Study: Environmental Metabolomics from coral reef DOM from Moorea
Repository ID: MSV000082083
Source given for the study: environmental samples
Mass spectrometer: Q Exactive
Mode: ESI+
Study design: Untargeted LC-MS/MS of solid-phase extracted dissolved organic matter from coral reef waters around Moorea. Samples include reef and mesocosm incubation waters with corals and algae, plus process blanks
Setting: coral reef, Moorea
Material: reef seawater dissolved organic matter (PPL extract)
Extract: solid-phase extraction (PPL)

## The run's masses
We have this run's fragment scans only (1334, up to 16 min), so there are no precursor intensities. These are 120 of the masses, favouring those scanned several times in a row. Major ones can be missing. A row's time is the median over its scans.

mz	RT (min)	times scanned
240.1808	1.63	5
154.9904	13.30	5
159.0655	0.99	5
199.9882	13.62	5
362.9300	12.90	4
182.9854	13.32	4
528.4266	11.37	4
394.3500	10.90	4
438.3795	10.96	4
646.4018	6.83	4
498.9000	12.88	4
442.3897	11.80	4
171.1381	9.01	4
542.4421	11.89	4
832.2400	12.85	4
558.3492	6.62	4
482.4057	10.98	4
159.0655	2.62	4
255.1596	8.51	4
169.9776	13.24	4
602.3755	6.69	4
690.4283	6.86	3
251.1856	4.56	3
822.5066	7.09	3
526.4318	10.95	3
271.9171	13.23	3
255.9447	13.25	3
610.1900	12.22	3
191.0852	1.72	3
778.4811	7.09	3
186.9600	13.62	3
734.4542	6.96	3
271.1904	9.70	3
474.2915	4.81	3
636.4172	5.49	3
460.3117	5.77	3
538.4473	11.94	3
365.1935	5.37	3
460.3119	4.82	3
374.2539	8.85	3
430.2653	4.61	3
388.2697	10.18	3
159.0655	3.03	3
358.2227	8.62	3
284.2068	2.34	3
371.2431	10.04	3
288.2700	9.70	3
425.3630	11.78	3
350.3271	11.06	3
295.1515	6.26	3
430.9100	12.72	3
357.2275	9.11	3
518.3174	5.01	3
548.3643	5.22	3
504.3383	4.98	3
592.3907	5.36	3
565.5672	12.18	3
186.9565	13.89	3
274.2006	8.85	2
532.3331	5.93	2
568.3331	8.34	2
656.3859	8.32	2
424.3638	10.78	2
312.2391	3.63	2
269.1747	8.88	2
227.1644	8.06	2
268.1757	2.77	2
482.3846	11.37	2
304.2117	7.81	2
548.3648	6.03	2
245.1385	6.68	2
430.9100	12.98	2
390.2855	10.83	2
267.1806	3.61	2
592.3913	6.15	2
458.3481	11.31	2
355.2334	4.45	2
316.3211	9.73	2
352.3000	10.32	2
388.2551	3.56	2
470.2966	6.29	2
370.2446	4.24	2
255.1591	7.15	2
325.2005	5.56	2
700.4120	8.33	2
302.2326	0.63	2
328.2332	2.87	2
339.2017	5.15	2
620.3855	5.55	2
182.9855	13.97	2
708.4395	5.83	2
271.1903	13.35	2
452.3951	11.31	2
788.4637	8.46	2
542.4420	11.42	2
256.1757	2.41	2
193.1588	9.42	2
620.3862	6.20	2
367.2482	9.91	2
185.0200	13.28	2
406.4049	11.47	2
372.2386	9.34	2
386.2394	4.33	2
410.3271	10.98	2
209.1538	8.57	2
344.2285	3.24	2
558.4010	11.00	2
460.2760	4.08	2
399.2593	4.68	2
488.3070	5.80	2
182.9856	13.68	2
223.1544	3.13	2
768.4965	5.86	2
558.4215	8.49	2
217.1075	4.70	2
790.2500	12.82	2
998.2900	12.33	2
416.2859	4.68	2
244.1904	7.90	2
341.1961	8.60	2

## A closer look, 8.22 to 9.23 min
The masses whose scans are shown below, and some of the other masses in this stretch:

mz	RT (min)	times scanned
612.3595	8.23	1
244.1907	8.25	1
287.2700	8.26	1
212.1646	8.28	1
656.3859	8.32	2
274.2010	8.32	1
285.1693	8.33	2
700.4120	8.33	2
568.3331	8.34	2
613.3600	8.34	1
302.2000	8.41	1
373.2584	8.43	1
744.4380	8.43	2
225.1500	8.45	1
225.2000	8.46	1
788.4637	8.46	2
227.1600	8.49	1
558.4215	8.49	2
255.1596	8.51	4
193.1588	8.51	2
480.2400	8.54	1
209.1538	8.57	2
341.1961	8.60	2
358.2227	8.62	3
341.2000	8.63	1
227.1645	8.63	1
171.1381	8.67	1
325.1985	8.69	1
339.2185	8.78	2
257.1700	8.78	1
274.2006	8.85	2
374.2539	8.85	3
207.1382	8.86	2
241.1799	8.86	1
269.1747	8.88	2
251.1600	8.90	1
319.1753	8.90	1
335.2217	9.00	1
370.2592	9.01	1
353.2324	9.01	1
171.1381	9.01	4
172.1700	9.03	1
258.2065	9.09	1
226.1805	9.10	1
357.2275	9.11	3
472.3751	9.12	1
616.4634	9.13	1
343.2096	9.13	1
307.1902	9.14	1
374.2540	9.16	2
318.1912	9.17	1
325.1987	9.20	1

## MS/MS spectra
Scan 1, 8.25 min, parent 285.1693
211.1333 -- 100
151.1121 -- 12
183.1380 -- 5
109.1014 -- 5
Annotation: The ion is C15H25O5+. Confidence 0.99.

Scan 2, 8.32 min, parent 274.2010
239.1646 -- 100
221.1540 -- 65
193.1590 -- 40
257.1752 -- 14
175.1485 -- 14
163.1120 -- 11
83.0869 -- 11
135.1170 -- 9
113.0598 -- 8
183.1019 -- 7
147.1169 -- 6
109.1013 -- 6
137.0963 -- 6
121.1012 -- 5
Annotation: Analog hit: 3-(5,6-dihydroxyheptyl)-4-methyl-2H-furan-5-one | CC1=C(CCCCC(O)C(C)O)COC1=O | [M+NH4]+ | delta +28.0313 | +C2H4. So [M+NH4]+ of C14H24O4. The scaffold is a hypothesis.

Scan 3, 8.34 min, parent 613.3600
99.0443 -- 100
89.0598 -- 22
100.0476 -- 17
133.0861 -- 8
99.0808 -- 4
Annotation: By mass alone: 133.0861 C6H13O3+, 99.0443 C5H7O2+, 89.0598 C4H9O2+. Possible markers: 89.0598 (polyethylene glycol unit).

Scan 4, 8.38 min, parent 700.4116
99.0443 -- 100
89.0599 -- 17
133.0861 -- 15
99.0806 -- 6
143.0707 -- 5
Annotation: Likely formula C32H58O15 ([M+NH4]+, ion C32H62NO15+). Confidence 0.99. Likely class: Carboxylic acids and derivatives.

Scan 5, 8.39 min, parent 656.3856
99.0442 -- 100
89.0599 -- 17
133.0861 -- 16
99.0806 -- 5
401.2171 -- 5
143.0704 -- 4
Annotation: Likely formula C30H54O14 ([M+NH4]+, ion C30H58NO14+). Confidence 0.99.

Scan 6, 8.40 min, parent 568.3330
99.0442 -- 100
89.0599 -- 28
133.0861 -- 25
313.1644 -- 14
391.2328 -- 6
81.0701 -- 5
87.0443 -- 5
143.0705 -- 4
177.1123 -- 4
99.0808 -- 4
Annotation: Likely formula C26H46O12 ([M+NH4]+, ion C26H50NO12+). Confidence 0.96.

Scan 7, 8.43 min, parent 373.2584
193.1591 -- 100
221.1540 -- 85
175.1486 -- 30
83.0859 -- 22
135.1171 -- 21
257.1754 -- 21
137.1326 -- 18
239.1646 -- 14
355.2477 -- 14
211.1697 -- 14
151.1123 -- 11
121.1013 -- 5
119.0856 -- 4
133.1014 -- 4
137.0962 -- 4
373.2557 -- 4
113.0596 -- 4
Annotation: Likely formula C20H36O6 ([M+H]+, ion C20H37O6+). Confidence 0.87.

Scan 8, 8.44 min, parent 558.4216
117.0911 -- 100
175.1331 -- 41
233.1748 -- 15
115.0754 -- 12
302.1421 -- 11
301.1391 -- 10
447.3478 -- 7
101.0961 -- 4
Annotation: [M+NH4]+ of C27H56O10; best candidate, uncertain: PPG (9), CC(O)COC(C)COC(C)COC(C)COC(C)COC(C)COC(C)COC(C)COC(C)CO. Confidence 0.67.
Structure candidates for C27H56O10 [M+NH4]+, most likely first:
PPG (9), CC(O)COC(C)COC(C)COC(C)COC(C)COC(C)COC(C)COC(C)COC(C)CO: 0.67
not listed: 0.33

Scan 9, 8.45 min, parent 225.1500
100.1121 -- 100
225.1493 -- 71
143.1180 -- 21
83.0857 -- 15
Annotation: The ion is C13H21O3+. A better scan would help confirm this.

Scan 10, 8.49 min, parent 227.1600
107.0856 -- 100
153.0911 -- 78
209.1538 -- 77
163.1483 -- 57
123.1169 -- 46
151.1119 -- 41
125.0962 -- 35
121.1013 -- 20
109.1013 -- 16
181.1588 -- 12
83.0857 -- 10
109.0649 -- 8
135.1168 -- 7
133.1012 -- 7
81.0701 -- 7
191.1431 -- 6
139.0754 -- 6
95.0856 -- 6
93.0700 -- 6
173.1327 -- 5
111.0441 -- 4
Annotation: No annotation.

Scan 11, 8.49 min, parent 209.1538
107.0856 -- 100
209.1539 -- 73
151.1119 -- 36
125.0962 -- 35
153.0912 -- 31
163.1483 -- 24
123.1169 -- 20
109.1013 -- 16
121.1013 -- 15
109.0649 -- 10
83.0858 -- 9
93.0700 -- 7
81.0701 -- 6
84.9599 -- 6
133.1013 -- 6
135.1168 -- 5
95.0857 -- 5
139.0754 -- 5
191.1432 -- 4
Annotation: The ion is C13H21O2+. Confidence 1.00.

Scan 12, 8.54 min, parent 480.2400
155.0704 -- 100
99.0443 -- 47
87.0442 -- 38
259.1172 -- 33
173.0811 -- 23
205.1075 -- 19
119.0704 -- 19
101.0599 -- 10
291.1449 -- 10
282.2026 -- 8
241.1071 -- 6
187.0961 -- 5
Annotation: By mass alone: 155.0704 C8H11O3+, 119.0704 C5H11O3+, 101.0599 C5H9O2+, 99.0443 C5H7O2+, 87.0442 C4H7O2+.

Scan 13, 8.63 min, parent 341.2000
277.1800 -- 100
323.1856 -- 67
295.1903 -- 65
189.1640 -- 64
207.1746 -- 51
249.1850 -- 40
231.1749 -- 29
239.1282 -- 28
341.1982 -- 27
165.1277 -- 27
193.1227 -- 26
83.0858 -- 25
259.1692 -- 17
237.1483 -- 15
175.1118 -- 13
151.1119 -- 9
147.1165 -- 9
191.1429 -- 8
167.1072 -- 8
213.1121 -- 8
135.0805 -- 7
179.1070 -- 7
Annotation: By mass alone: 167.1072 C10H15O2+, 165.1277 C11H17O+, 151.1119 C10H15O+, 147.1165 C11H15+, 83.0858 C6H11+.

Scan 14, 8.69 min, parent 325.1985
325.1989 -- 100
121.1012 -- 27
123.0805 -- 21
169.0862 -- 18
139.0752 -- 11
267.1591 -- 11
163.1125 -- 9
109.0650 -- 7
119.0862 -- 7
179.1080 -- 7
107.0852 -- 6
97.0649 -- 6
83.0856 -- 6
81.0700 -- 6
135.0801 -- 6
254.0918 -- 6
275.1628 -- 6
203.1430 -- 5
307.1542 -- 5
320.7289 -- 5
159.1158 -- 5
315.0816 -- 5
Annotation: Tentative composition C16H30NaO5+. This ion alone may not settle the call. Confidence 0.71.

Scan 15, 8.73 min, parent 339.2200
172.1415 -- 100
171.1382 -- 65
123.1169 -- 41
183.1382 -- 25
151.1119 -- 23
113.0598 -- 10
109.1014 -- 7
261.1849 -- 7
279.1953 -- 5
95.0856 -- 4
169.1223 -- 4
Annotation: By mass alone: 151.1119 C10H15O+, 123.1169 C9H15+, 113.0598 C6H9O2+, 109.1014 C8H13+.

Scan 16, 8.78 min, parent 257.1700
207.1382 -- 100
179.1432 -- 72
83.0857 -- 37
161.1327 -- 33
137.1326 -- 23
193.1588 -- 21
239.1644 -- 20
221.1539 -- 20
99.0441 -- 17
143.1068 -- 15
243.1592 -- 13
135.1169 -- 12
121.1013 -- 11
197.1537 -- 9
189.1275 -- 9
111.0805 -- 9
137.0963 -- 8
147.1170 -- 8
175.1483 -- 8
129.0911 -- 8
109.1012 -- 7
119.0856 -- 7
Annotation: By mass alone: 137.1326 C10H17+, 135.1169 C10H15+, 121.1013 C9H13+, 111.0805 C7H11O+, 83.0857 C6H11+.

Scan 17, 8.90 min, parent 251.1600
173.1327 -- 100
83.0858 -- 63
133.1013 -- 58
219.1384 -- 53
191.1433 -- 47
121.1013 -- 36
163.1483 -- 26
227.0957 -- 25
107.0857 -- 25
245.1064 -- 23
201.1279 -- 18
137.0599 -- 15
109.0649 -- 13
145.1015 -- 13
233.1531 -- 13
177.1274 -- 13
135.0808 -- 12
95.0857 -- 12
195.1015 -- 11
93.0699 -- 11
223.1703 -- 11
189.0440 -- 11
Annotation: By mass alone: 95.0857 C7H11+, 83.0858 C6H11+.

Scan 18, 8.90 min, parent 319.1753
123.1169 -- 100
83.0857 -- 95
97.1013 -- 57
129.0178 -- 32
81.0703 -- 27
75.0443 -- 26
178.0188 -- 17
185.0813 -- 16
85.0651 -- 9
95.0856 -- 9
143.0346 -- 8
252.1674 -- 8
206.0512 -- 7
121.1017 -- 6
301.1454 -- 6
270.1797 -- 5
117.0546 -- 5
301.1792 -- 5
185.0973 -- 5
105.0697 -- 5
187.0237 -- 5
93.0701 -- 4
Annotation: Tentative composition C15H27O7+. This ion alone may not settle the call. Confidence 0.61.

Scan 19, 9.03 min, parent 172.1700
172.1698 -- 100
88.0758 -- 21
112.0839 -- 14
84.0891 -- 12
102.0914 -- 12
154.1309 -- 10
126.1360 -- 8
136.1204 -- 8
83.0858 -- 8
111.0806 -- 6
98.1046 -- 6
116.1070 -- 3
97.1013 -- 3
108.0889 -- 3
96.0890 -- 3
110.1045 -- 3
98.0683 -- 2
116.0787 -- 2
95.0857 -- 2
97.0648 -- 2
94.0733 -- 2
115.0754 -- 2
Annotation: Precursor loses C4H8 to 116.1070. Likely formula C10H21NO ([M+H]+, ion C10H22NO+).

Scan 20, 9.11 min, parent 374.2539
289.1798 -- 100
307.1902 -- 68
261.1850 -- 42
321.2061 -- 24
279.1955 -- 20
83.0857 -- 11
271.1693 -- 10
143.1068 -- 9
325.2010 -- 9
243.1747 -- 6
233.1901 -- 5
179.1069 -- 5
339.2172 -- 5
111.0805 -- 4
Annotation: The ion is C19H36NO6+. Confidence 1.00.

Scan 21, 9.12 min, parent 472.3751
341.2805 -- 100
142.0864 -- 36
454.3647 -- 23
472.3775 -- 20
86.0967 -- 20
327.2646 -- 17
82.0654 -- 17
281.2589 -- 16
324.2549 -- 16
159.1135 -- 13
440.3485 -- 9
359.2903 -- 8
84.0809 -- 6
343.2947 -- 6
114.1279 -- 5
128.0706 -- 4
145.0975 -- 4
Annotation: Likely formula C25H49N3O5 ([M+H]+, ion C25H50N3O5+). Confidence 0.84. Likely class: Carboxylic acids and derivatives.

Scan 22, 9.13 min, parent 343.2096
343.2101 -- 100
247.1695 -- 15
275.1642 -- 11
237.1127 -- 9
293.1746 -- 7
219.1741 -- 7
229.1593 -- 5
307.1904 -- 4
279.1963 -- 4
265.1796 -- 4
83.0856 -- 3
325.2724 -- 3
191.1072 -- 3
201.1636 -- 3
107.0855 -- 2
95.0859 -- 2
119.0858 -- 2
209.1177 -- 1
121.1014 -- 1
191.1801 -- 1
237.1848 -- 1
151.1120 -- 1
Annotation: The ion is C16H32NaO6+. This ion alone may not settle the call.

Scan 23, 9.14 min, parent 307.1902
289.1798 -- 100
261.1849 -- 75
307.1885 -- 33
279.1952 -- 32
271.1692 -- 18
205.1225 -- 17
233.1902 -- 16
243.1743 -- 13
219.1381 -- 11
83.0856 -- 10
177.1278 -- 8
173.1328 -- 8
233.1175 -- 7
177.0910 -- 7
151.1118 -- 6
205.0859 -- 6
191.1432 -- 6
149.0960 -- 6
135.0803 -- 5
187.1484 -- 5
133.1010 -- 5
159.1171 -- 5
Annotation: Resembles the [M+H]+ spectrum of a known compound (CC(C(=O)O)=C1CCC2(C)CCC(=O)C(C)C2C1=O, m/z 265.1434); the precursor differs by +C3H6. Likely C18H26O4, observed as [M+H]+. The link is tentative.

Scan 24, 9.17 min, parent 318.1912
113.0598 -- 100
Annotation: Tentative composition C15H28NO6+. Confidence 0.88.

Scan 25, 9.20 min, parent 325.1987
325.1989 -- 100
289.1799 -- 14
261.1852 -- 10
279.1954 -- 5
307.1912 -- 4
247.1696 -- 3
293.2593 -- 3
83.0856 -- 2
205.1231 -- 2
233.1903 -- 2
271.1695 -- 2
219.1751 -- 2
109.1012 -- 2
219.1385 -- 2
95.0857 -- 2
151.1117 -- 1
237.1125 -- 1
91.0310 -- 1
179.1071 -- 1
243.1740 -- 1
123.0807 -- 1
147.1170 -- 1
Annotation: By mass alone: 147.1170 C11H15+, 123.0807 C8H11O+, 109.1012 C8H13+, 95.0857 C7H11+, 83.0856 C6H11+.

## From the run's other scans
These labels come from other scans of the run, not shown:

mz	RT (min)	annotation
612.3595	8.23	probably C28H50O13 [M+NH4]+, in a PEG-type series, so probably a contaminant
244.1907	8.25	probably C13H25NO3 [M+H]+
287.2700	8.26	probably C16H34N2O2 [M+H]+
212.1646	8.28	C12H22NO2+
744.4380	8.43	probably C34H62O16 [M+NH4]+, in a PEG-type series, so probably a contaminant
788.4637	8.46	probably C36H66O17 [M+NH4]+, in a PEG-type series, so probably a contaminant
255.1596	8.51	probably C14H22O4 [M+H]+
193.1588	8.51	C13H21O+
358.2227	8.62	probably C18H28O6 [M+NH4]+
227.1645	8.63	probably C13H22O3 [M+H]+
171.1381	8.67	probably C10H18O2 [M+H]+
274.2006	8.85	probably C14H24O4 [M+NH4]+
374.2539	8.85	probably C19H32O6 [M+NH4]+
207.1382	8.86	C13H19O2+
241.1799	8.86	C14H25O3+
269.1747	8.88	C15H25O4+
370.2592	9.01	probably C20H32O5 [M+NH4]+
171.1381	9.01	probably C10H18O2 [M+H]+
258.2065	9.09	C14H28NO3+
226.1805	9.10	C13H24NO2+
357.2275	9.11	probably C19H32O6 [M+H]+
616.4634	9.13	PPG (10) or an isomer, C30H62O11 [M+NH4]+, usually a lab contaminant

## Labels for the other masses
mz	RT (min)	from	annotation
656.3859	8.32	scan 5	probably C30H54O14 [M+NH4]+, in a PEG-type series, so probably a contaminant
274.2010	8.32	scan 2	probably C14H24O4 [M+NH4]+
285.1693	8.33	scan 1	C15H25O5+
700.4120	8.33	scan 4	probably C32H58O15 [M+NH4]+, in a PEG-type series, so probably a contaminant
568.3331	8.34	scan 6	probably C26H46O12 [M+NH4]+, in a PEG-type series, so probably a contaminant
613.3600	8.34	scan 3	unlabelled
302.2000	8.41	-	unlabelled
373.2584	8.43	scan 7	probably C20H36O6 [M+H]+
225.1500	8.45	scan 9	probably C13H21O3+
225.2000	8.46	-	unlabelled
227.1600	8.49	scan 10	unlabelled
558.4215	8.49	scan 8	tentatively PPG (9), C27H56O10 [M+NH4]+, usually a lab contaminant
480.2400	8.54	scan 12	unlabelled
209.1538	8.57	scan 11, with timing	probably [M+H-H2O]+ of the molecule that gives 227.1645 (C13H22O3)
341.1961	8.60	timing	probably [M+H]+ of the molecule that gives 358.2227 (C18H28O6)
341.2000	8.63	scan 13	unlabelled
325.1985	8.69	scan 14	tentatively C16H30NaO5+
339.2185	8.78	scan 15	unlabelled
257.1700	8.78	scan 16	unlabelled
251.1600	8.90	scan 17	unlabelled
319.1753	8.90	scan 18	tentatively C15H27O7+
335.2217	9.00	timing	probably [M+H-H2O]+ of the molecule that gives 370.2592 (C20H32O5)
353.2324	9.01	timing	probably [M+H]+ of the molecule that gives 370.2592 (C20H32O5)
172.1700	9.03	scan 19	probably C10H21NO [M+H]+
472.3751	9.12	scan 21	probably C25H49N3O5 [M+H]+
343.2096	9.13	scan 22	probably C16H32NaO6+
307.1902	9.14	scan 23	probably C18H26O4 [M+H]+
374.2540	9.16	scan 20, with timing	probably [M+NH4]+ of the molecule that gives 357.2275 (C19H32O6)
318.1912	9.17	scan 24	tentatively C15H28NO6+
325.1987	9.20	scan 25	unlabelled

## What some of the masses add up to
- At 8.62 min, 2 masses probably come from one molecule, C18H28O6: 358.2227 [M+NH4]+ and 341.1961 [M+H]+.
- At 8.63 min, 2 masses probably come from one molecule, C13H22O3: 227.1645 [M+H]+ and 209.1538 [M+H-H2O]+.
- At 9.01 min, 3 masses probably come from one molecule, C20H32O5: 370.2592 [M+NH4]+, 353.2324 [M+H]+ and 335.2217 [M+H-H2O]+.
- At 9.11 min, 2 masses probably come from one molecule, C19H32O6: 357.2275 [M+H]+ and 374.2540 [M+NH4]+.